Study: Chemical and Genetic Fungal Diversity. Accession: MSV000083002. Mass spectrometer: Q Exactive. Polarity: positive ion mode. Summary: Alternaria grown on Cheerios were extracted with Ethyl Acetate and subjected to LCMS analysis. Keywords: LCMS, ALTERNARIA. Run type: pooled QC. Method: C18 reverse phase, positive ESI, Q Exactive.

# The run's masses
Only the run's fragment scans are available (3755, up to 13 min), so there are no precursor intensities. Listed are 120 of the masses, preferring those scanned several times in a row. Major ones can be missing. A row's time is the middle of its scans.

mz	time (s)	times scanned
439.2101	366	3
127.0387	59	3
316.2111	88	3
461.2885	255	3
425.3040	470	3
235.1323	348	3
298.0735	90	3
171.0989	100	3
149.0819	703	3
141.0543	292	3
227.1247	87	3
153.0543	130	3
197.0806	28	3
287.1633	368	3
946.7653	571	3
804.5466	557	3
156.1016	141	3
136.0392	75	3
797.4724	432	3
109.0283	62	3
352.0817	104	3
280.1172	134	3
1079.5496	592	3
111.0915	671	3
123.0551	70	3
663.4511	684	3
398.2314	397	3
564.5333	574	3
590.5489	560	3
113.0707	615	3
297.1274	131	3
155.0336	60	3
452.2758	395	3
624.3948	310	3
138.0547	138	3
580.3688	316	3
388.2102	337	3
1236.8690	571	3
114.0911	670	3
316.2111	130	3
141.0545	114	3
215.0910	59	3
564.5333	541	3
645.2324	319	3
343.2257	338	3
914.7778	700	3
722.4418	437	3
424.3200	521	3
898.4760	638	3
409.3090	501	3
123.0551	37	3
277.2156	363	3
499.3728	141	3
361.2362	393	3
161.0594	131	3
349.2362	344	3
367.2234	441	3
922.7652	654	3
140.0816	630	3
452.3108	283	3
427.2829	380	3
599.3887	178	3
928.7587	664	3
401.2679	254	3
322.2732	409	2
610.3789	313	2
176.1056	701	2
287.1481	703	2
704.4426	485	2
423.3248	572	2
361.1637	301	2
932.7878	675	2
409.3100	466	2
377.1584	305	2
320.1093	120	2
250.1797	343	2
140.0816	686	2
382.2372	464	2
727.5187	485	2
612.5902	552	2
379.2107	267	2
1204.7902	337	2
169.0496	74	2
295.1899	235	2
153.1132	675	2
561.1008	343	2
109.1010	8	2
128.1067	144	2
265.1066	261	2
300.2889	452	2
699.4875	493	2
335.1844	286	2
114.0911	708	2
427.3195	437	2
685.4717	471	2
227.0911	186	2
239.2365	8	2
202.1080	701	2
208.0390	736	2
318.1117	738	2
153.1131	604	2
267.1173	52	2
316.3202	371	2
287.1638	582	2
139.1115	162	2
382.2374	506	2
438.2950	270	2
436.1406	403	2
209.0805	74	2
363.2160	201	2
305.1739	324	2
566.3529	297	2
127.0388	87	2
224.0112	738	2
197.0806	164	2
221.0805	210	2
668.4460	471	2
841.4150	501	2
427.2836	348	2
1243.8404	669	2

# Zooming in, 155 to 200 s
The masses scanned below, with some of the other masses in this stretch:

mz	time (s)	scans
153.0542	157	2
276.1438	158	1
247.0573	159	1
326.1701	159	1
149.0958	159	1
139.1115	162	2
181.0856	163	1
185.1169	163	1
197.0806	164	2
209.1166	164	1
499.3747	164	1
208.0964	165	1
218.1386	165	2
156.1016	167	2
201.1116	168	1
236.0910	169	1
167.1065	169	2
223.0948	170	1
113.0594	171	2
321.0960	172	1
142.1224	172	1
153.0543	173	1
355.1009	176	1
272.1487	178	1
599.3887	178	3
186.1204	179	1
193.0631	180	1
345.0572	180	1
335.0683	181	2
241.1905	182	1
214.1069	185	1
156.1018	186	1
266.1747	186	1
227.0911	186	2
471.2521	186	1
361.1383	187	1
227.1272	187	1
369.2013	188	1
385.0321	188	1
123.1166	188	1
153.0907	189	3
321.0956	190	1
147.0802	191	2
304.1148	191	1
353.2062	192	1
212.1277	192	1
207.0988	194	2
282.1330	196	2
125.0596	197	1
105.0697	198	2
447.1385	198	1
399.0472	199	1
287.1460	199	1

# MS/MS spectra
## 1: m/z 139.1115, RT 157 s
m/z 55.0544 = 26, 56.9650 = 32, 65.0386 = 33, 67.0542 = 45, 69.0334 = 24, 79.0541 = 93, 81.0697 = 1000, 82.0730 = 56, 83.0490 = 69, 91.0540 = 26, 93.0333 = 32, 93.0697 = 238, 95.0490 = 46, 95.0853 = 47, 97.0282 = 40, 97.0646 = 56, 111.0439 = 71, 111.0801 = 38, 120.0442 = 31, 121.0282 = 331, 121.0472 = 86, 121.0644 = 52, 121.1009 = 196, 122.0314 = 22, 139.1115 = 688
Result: Ion formula C9H15O+; adduct and structure open.
Peak assignments: 67.0542 = C5H7+ (loss of C4H8O) | 79.0541 = C6H7+ (loss of C3H8O) | 81.0697 = C6H9+ (loss of C3H6O) | 83.0490 = C5H7O+ (loss of C4H8) | 93.0697 = C7H9+ (loss of C2H6O) | 95.0490 = C6H7O+ (loss of C3H8) | 95.0853 = C7H11+ (loss of C2H4O) | 97.0646 = C6H9O+ (loss of C3H6) | 121.1009 = C9H13+ (loss of H2O) | 139.1115 = C9H15O+ (precursor)

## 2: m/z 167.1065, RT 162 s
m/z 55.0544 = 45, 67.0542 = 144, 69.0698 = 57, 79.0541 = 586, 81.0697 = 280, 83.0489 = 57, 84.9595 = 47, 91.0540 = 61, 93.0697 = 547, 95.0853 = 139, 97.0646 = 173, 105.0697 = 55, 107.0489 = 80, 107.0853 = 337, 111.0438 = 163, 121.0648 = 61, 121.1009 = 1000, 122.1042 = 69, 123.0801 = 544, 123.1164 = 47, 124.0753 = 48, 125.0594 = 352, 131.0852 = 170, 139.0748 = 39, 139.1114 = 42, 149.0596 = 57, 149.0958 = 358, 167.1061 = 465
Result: Ion formula C10H15O2+; adduct and structure open.
Peak assignments: 55.0544 = C4H7+ | 67.0542 = C5H7+ | 69.0698 = C5H9+ (loss of C5H6O2) | 79.0541 = C6H7+ (loss of C4H8O2) | 81.0697 = C6H9+ (loss of C4H6O2) | 83.0489 = C5H7O+ (loss of C5H8O) | 91.0540 = C7H7+ (loss of C3H8O2) | 93.0697 = C7H9+ (loss of C3H6O2) | 95.0853 = C7H11+ (loss of C3H4O2) | 97.0646 = C6H9O+ (loss of C4H6O) | 105.0697 = C8H9+ (loss of C2H6O2) | 107.0489 = C7H7O+ (loss of C3H8O) | 107.0853 = C8H11+ (loss of C2H4O2) | 111.0438 = C6H7O2+ (loss of C4H8) | 121.0648 = C8H9O+ (loss of C2H6O) | 121.1009 = C9H13+ (loss of CH2O2) | 123.0801 = C8H11O+ (loss of C2H4O) | 123.1164 = C9H15+ (loss of CO2) | 125.0594 = C7H9O2+ (loss of C3H6) | 131.0852 = C10H11+ (loss of 2 H2O) | 139.1114 = C9H15O+ (loss of CO) | 149.0958 = C10H13O+ (loss of H2O) | 167.1061 = C10H15O2+ (precursor)

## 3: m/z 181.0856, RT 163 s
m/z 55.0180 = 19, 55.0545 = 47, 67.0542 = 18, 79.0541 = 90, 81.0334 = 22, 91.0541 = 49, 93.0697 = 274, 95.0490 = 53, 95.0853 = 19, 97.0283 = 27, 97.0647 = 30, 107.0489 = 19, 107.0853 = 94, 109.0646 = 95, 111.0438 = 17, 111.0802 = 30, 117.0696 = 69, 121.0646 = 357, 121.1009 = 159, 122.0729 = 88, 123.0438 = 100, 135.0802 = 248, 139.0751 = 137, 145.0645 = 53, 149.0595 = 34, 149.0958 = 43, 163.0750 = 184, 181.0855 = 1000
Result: Ion formula C10H13O3+; adduct and structure open.
Peak assignments: 55.0180 = C3H3O+ | 55.0545 = C4H7+ | 67.0542 = C5H7+ | 79.0541 = C6H7+ | 81.0334 = C5H5O+ | 91.0541 = C7H7+ (loss of C3H6O3) | 93.0697 = C7H9+ (loss of C3H4O3) | 95.0490 = C6H7O+ (loss of C4H6O2) | 95.0853 = C7H11+ (loss of C3H2O3) | 97.0283 = C5H5O2+ (loss of C5H8O) | 97.0647 = C6H9O+ (loss of C4H4O2) | 107.0489 = C7H7O+ (loss of C3H6O2) | 107.0853 = C8H11+ (loss of C2H2O3) | 109.0646 = C7H9O+ (loss of C3H4O2) | 111.0438 = C6H7O2+ (loss of C4H6O) | 111.0802 = C7H11O+ (loss of C3H2O2) | 117.0696 = C9H9+ (loss of CH2O2 + H2O) | 121.0646 = C8H9O+ (loss of C2H4O2) | 122.0729 = C8H10O+• | 123.0438 = C7H7O2+ (loss of C3H6O) | 135.0802 = C9H11O+ (loss of CH2O2) | 139.0751 = C8H11O2+ (loss of C2H2O) | 145.0645 = C10H9O+ (loss of 2 H2O) | 149.0595 = C9H9O2+ (loss of CH4O) | 163.0750 = C10H11O2+ (loss of H2O) | 181.0855 = C10H13O3+ (precursor)

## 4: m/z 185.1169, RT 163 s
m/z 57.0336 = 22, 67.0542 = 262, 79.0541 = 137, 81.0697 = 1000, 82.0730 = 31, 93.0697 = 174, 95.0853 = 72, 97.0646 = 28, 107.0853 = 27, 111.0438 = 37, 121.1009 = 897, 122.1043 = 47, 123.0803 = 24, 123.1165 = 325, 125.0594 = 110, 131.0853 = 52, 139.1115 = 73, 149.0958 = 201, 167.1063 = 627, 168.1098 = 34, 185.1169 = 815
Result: Ion formula C10H17O3+; adduct and structure open.
Peak assignments: 67.0542 = C5H7+ | 79.0541 = C6H7+ | 81.0697 = C6H9+ | 93.0697 = C7H9+ (loss of C3H8O3) | 95.0853 = C7H11+ (loss of C3H6O3) | 121.1009 = C9H13+ (loss of CH2O2 + H2O) | 123.1165 = C9H15+ (loss of CH2O3) | 125.0594 = C7H9O2+ (loss of C3H8O) | 131.0853 = C10H11+ (loss of 3 H2O) | 139.1115 = C9H15O+ (loss of CH2O2) | 149.0958 = C10H13O+ (loss of 2 H2O) | 167.1063 = C10H15O2+ (loss of H2O) | 185.1169 = C10H17O3+ (precursor)

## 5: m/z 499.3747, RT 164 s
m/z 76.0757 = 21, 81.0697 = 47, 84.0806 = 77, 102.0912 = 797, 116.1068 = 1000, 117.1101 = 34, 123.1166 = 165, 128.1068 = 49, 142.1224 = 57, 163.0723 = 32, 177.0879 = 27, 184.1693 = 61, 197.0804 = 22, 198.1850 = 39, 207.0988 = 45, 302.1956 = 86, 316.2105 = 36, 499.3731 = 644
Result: Likely formula C27H50N2O6 ([M+H]+, ion C27H51N2O6+).
Peak assignments: 81.0697 = C6H9+ | 84.0806 = C5H10N+ | 102.0912 = C5H12NO+ | 116.1068 = C6H14NO+ | 123.1166 = C9H15+ | 128.1068 = C7H14NO+ | 142.1224 = C8H16NO+ | 184.1693 = C11H22NO+ | 302.1956 = C15H28NO5+ | 499.3731 = C27H51N2O6+ (precursor)

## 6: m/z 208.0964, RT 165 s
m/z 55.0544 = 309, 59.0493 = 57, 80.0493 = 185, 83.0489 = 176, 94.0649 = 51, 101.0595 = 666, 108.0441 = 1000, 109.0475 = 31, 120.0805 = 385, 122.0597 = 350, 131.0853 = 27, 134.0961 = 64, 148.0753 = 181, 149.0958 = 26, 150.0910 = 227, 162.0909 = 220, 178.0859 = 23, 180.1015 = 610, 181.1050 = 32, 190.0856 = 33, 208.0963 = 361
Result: Ion formula C11H14NO3+; adduct and structure open.
Peak assignments: 55.0544 = C4H7+ | 59.0493 = C3H7O+ | 80.0493 = C5H6N+ | 83.0489 = C5H7O+ | 94.0649 = C6H8N+ | 101.0595 = C5H9O2+ | 108.0441 = C6H6NO+ | 120.0805 = C8H10N+ (loss of C3H4O3) | 122.0597 = C7H8NO+ (loss of C4H6O2) | 134.0961 = C9H12N+ (loss of C2H2O3) | 148.0753 = C9H10NO+ (loss of C2H4O2) | 150.0910 = C9H12NO+ (loss of C2H2O2) | 162.0909 = C10H12NO+ (loss of CH2O2) | 180.1015 = C10H14NO2+ (loss of CO) | 208.0963 = C11H14NO3+ (precursor)

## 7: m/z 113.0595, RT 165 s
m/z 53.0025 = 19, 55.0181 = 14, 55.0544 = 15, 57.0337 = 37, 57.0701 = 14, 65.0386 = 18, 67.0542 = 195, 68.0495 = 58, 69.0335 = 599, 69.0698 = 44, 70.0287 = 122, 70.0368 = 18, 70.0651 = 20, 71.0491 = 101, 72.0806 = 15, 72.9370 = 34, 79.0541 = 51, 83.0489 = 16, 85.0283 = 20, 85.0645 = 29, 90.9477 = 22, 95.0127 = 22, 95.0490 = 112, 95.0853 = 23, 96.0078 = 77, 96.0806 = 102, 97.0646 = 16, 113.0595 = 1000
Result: Ion formula C6H9O2+; adduct and structure open.
Candidates for C6H10O3 [M+H-H2O]+, with the chance of each: (Hydroxyethyl)methacrylate, C=C(C)C(=O)OCCO (14%) | none of these (86%)
Peak assignments: 57.0337 = C3H5O+ (loss of C3H4O) | 67.0542 = C5H7+ (loss of CH2O2) | 69.0335 = C4H5O+ (loss of C2H4O) | 69.0698 = C5H9+ (loss of CO2) | 71.0491 = C4H7O+ (loss of C2H2O) | 85.0645 = C5H9O+ (loss of CO) | 95.0490 = C6H7O+ (loss of H2O) | 113.0595 = C6H9O2+ (precursor)

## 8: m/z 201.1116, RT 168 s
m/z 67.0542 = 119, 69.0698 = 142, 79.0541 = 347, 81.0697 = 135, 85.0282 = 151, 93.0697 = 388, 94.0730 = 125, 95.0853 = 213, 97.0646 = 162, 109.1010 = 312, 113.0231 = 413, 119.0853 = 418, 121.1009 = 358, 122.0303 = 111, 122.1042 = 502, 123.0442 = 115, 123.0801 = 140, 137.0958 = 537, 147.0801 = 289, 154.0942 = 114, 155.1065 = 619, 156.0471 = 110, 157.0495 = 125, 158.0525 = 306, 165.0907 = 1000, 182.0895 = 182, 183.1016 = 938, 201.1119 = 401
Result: Ion formula C10H17O4+; adduct and structure open.
Peak assignments: 67.0542 = C5H7+ | 69.0698 = C5H9+ | 79.0541 = C6H7+ | 81.0697 = C6H9+ | 85.0282 = C4H5O2+ | 93.0697 = C7H9+ | 95.0853 = C7H11+ | 97.0646 = C6H9O+ | 109.1010 = C8H13+ (loss of C2H4O4) | 113.0231 = C5H5O3+ (loss of C5H12O) | 119.0853 = C9H11+ | 121.1009 = C9H13+ (loss of CH4O4) | 123.0442 = C7H7O2+ | 123.0801 = C8H11O+ (loss of C2H6O3) | 137.0958 = C9H13O+ (loss of CH2O2 + H2O) | 147.0801 = C10H11O+ (loss of 3 H2O) | 155.1065 = C9H15O2+ (loss of CH2O2) | 157.0495 = C7H9O4+ (loss of C3H8) | 165.0907 = C10H13O2+ (loss of 2 H2O) | 183.1016 = C10H15O3+ (loss of H2O) | 201.1119 = C10H17O4+ (precursor)

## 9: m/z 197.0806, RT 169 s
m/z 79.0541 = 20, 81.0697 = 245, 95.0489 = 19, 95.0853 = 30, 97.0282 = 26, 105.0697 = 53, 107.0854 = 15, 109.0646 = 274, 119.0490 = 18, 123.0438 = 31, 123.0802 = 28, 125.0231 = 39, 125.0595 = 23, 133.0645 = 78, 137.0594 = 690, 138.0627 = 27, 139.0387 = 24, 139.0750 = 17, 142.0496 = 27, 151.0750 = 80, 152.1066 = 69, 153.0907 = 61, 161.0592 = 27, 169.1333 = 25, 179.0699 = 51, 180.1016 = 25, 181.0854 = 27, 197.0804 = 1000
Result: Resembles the [M+H]+ spectrum of Terrein (CCCC1CC(=O)C(=O)C1=O, m/z 155.0703); the precursor differs by +C2H2O. 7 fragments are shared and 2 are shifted. Ion C10H13O4+, neutral C10H12O4. The formula is firmer than the structure.
Peak assignments: 79.0541 = C6H7+ | 81.0697 = C6H9+ | 95.0489 = C6H7O+ | 109.0646 = C7H9O+ (loss of C3H4O3) | 119.0490 = C8H7O+ (loss of C2H6O3) | 123.0802 = C8H11O+ (loss of C2H2O3) | 133.0645 = C9H9O+ (loss of CH2O2 + H2O) | 137.0594 = C8H9O2+ (loss of C2H4O2) | 151.0750 = C9H11O2+ (loss of CH2O2) | 161.0592 = C10H9O2+ (loss of 2 H2O) | 179.0699 = C10H11O3+ (loss of H2O) | 197.0804 = C10H13O4+ (precursor)

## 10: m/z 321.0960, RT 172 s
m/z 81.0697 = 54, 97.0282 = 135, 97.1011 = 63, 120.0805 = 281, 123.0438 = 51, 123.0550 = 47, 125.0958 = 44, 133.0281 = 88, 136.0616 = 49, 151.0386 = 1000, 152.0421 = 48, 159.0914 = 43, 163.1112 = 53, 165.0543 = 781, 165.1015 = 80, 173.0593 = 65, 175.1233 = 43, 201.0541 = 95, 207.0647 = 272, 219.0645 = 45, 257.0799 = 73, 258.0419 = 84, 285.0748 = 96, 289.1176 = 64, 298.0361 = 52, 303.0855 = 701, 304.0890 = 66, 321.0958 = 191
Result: Formula C16H16O7 ([M+H]+), rings plus double bonds: 9. No structure assigned.
Peak assignments: 81.0697 = C6H9+ | 97.0282 = C5H5O2+ | 123.0438 = C7H7O2+ | 125.0958 = C8H13O+ | 133.0281 = C8H5O2+ | 151.0386 = C8H7O3+ | 165.0543 = C9H9O3+ | 173.0593 = C11H9O2+ | 201.0541 = C12H9O3+ | 207.0647 = C11H11O4+ | 219.0645 = C12H11O4+ | 257.0799 = C15H13O4+ (loss of CH2O2 + H2O) | 285.0748 = C16H13O5+ (loss of 2 H2O) | 303.0855 = C16H15O6+ (loss of H2O) | 321.0958 = C16H17O7+ (precursor)

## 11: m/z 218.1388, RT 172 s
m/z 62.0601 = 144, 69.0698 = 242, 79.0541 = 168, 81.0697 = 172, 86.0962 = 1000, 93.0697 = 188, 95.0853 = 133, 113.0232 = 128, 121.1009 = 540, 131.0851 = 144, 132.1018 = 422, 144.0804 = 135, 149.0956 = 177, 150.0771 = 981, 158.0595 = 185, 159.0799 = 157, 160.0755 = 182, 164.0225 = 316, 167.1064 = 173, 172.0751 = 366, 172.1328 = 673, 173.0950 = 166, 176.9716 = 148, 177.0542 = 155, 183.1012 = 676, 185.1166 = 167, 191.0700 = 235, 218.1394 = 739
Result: Ion formula C10H20NO4+; adduct and structure open. Likely class: Carboxylic acids and derivatives.
Peak assignments: 62.0601 = C2H8NO+ | 69.0698 = C5H9+ | 79.0541 = C6H7+ | 81.0697 = C6H9+ | 86.0962 = C5H12N+ | 93.0697 = C7H9+ | 95.0853 = C7H11+ | 113.0232 = C5H5O3+ | 121.1009 = C9H13+ | 132.1018 = C6H14NO2+ (loss of C4H6O2) | 172.1328 = C9H18NO2+ (loss of CH2O2) | 183.1012 = C10H15O3+ (loss of H2O + NH3) | 218.1394 = C10H20NO4+ (precursor)

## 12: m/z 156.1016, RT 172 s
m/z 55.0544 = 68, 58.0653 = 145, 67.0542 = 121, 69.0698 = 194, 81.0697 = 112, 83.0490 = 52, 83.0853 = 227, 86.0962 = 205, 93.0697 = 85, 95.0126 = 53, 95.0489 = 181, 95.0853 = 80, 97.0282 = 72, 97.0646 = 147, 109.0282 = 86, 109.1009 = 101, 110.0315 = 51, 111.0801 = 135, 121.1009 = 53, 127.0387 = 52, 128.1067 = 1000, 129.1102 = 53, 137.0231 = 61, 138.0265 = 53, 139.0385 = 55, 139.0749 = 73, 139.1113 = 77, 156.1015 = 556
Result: Level 3: C8H13NO2 | [M+H]+ | Bemegride or isomer | CCC1(C)CC(=O)NC(=O)C1. Class: Piperidines.
Peak assignments: 55.0544 = C4H7+ | 67.0542 = C5H7+ (loss of C3H7NO2) | 69.0698 = C5H9+ (loss of C3H5NO2) | 83.0853 = C6H11+ (loss of C2H3NO2) | 86.0962 = C5H12N+ (loss of C3H2O2) | 93.0697 = C7H9+ (loss of CH5NO2) | 97.0646 = C6H9O+ (loss of C2H5NO) | 111.0801 = C7H11O+ (loss of CH3NO) | 128.1067 = C7H14NO+ (loss of CO) | 139.0749 = C8H11O2+ (loss of NH3) | 156.1015 = C8H14NO2+ (precursor)

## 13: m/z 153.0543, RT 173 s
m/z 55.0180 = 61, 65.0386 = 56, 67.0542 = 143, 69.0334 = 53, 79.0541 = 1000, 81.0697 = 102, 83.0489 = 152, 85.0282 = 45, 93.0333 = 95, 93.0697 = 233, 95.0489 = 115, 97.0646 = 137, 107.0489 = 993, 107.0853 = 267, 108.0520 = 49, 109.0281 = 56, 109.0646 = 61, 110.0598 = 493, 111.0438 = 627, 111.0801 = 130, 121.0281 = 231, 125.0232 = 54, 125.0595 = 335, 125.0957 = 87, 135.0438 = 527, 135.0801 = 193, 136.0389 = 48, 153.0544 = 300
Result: Ion formula C8H9O3+; adduct and structure open.
Peak assignments: 55.0180 = C3H3O+ (loss of C5H6O2) | 65.0386 = C5H5+ (loss of C3H4O3) | 67.0542 = C5H7+ (loss of C3H2O3) | 69.0334 = C4H5O+ (loss of C4H4O2) | 79.0541 = C6H7+ (loss of C2H2O3) | 81.0697 = C6H9+ (loss of C2O3) | 83.0489 = C5H7O+ (loss of C3H2O2) | 85.0282 = C4H5O2+ (loss of C4H4O) | 93.0333 = C6H5O+ (loss of C2H4O2) | 95.0489 = C6H7O+ (loss of C2H2O2) | 97.0646 = C6H9O+ (loss of C2O2) | 107.0489 = C7H7O+ (loss of CH2O2) | 109.0281 = C6H5O2+ (loss of C2H4O) | 109.0646 = C7H9O+ (loss of CO2) | 111.0438 = C6H7O2+ (loss of C2H2O) | 121.0281 = C7H5O2+ (loss of CH4O) | 125.0232 = C6H5O3+ (loss of C2H4) | 125.0595 = C7H9O2+ (loss of CO) | 135.0438 = C8H7O2+ (loss of H2O) | 153.0544 = C8H9O3+ (precursor)

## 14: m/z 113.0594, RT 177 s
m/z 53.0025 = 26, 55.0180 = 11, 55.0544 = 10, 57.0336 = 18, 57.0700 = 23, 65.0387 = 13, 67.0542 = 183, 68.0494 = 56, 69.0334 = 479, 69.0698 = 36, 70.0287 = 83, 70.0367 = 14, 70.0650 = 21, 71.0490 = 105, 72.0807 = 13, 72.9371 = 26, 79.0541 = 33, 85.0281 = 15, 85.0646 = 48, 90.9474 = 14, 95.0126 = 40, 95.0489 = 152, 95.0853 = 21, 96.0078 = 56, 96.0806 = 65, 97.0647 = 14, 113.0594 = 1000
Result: Ion formula C6H9O2+; adduct and structure open.
Candidates for C6H10O3 [M+H-H2O]+, with the chance of each: (Hydroxyethyl)methacrylate, C=C(C)C(=O)OCCO (14%) | none of these (86%)
Peak assignments: 53.0025 = C3HO+ (loss of C3H8O) | 57.0700 = C4H9+ (loss of C2O2) | 67.0542 = C5H7+ (loss of CH2O2) | 69.0334 = C4H5O+ (loss of C2H4O) | 69.0698 = C5H9+ (loss of CO2) | 71.0490 = C4H7O+ (loss of C2H2O) | 85.0646 = C5H9O+ (loss of CO) | 95.0489 = C6H7O+ (loss of H2O) | 113.0594 = C6H9O2+ (precursor)

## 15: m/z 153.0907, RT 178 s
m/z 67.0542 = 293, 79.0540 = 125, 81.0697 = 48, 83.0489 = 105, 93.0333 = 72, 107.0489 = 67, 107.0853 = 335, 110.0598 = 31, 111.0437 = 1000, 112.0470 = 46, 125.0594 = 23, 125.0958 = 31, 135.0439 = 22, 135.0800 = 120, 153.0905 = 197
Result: Ion formula C9H13O2+; adduct and structure open.
Peak assignments: 67.0542 = C5H7+ (loss of C4H6O2) | 79.0540 = C6H7+ (loss of C3H6O2) | 81.0697 = C6H9+ (loss of C3H4O2) | 83.0489 = C5H7O+ (loss of C4H6O) | 93.0333 = C6H5O+ (loss of C3H8O) | 107.0489 = C7H7O+ (loss of C2H6O) | 107.0853 = C8H11+ (loss of CH2O2) | 111.0437 = C6H7O2+ (loss of C3H6) | 135.0800 = C9H11O+ (loss of H2O) | 153.0905 = C9H13O2+ (precursor)

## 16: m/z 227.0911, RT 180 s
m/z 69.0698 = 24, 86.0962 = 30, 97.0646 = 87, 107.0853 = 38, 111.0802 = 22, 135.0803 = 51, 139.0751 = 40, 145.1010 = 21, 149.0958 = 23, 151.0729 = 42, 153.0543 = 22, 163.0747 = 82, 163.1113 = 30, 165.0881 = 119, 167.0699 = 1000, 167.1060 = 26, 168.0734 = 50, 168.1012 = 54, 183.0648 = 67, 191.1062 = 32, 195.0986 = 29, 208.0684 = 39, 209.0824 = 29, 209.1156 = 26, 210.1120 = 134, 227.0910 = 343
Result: Likely formula C11H14O5 ([M+H]+, ion C11H15O5+).
Peak assignments: 97.0646 = C6H9O+ | 135.0803 = C9H11O+ (loss of C2H4O4) | 163.0747 = C10H11O2+ (loss of CH2O2 + H2O) | 167.0699 = C9H11O3+ (loss of C2H4O2) | 183.0648 = C9H11O4+ (loss of C2H4O) | 227.0910 = C11H15O5+ (precursor)

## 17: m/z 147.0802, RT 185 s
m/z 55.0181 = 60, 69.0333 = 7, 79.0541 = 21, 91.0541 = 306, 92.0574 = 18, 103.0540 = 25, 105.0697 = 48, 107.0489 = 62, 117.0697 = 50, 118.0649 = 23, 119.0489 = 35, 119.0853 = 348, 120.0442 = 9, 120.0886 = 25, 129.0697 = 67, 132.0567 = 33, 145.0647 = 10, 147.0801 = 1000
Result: Ion formula C10H11O+; adduct and structure open.
Peak assignments: 55.0181 = C3H3O+ (loss of C7H8) | 79.0541 = C6H7+ (loss of C4H4O) | 91.0541 = C7H7+ (loss of C3H4O) | 103.0540 = C8H7+ (loss of C2H4O) | 105.0697 = C8H9+ (loss of C2H2O) | 107.0489 = C7H7O+ (loss of C3H4) | 117.0697 = C9H9+ (loss of CH2O) | 119.0489 = C8H7O+ (loss of C2H4) | 119.0853 = C9H11+ (loss of CO) | 129.0697 = C10H9+ (loss of H2O) | 147.0801 = C10H11O+ (precursor)

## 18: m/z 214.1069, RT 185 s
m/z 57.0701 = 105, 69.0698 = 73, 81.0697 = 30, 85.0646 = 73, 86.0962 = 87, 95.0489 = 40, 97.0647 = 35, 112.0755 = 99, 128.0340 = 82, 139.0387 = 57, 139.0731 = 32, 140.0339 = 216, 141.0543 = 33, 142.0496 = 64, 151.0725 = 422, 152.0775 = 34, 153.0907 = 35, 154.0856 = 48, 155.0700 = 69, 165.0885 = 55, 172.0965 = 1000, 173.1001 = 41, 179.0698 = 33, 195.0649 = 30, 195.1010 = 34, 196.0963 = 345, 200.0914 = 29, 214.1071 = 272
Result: Likely formula C10H15NO4 ([M+H]+, ion C10H16NO4+).
Peak assignments: 57.0701 = C4H9+ | 69.0698 = C5H9+ | 85.0646 = C5H9O+ | 86.0962 = C5H12N+ | 112.0755 = C6H10NO+ | 128.0340 = C5H6NO3+ (loss of C5H10O) | 139.0387 = C7H7O3+ (loss of C3H9NO) | 140.0339 = C6H6NO3+ (loss of C4H10O) | 142.0496 = C6H8NO3+ (loss of C4H8O) | 154.0856 = C8H12NO2+ (loss of C2H4O2) | 155.0700 = C8H11O3+ (loss of C2H5NO) | 172.0965 = C8H14NO3+ (loss of C2H2O) | 196.0963 = C10H14NO3+ (loss of H2O) | 214.1071 = C10H16NO4+ (precursor)

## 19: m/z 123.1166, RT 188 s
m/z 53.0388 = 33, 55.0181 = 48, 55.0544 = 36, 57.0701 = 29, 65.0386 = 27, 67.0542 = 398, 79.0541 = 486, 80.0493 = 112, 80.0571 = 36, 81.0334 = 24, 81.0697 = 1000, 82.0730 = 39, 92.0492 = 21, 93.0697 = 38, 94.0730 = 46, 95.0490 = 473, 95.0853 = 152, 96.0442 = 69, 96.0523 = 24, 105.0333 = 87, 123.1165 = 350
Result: Ion formula C9H15+; adduct and structure open.
Peak assignments: 67.0542 = C5H7+ (loss of C4H8) | 79.0541 = C6H7+ (loss of C3H8) | 81.0697 = C6H9+ (loss of C3H6) | 95.0853 = C7H11+ (loss of C2H4) | 123.1165 = C9H15+ (precursor)

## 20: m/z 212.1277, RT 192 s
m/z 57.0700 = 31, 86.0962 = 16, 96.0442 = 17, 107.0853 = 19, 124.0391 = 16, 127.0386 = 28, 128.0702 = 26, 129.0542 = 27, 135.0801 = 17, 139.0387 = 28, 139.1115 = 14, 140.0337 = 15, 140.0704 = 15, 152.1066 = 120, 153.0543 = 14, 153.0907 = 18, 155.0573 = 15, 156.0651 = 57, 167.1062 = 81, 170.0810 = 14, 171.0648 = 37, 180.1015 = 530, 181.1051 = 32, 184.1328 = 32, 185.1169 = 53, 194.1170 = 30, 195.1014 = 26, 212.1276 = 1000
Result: Ion formula C11H18NO3+; adduct and structure open.
Peak assignments: 57.0700 = C4H9+ | 127.0386 = C6H7O3+ (loss of C5H11N) | 128.0702 = C6H10NO2+ (loss of C5H8O) | 129.0542 = C6H9O3+ (loss of C5H9N) | 139.0387 = C7H7O3+ (loss of C4H11N) | 152.1066 = C9H14NO+ (loss of C2H4O2) | 156.0651 = C7H10NO3+ (loss of C4H8) | 167.1062 = C10H15O2+ (loss of CH3NO) | 180.1015 = C10H14NO2+ (loss of CH4O) | 184.1328 = C10H18NO2+ (loss of CO) | 185.1169 = C10H17O3+ (loss of HCN) | 194.1170 = C11H16NO2+ (loss of H2O) | 195.1014 = C11H15O3+ (loss of NH3) | 212.1276 = C11H18NO3+ (precursor)

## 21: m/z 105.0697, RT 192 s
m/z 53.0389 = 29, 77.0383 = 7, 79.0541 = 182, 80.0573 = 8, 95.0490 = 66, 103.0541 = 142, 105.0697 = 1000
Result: Ion formula C8H9+; adduct and structure open.
Peak assignments: 53.0389 = C4H5+ (loss of C4H4) | 79.0541 = C6H7+ (loss of C2H2) | 105.0697 = C8H9+ (precursor)

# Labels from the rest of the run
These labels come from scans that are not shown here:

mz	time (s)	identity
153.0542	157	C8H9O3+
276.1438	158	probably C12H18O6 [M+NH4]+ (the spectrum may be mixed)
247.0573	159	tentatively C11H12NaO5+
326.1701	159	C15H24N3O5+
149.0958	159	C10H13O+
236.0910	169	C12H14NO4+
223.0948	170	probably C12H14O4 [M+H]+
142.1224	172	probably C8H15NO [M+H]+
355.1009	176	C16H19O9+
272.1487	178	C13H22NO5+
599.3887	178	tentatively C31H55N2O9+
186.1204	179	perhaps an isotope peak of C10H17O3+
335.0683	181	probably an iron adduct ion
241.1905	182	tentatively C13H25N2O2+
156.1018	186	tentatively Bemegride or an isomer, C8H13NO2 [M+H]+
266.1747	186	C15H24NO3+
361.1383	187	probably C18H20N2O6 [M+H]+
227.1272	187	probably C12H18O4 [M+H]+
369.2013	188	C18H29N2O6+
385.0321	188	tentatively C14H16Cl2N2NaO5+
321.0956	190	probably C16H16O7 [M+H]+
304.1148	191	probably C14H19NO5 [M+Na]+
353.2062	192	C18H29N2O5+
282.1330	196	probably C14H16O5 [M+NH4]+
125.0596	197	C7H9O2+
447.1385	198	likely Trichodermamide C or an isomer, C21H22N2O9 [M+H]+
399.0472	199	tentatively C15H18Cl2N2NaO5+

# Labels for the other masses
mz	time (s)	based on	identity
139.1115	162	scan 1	C9H15O+
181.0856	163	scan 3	C10H13O3+
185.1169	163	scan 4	C10H17O3+
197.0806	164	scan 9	probably C10H12O4 [M+H]+
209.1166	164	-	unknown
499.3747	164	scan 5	probably C27H50N2O6 [M+H]+
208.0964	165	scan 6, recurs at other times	C11H14NO3+ (perhaps background, or a peak's tail)
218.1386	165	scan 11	C10H20NO4+
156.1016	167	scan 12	tentatively Bemegride or an isomer, C8H13NO2 [M+H]+
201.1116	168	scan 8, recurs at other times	C10H17O4+ (perhaps background, or a peak's tail)
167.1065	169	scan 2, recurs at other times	C10H15O2+ (perhaps background, or a peak's tail)
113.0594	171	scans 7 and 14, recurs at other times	C6H9O2+ (perhaps background, or a peak's tail)
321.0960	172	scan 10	probably C16H16O7 [M+H]+
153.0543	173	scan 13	C8H9O3+
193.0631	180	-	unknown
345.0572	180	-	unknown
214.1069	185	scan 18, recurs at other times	probably C10H15NO4 [M+H]+ (perhaps background, or a peak's tail)
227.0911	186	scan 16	probably C11H14O5 [M+H]+
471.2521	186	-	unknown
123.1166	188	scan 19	C9H15+
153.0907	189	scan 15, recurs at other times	C9H13O2+ (perhaps background, or a peak's tail)
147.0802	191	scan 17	C10H11O+
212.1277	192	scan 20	C11H18NO3+
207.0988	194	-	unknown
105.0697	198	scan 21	C8H9+
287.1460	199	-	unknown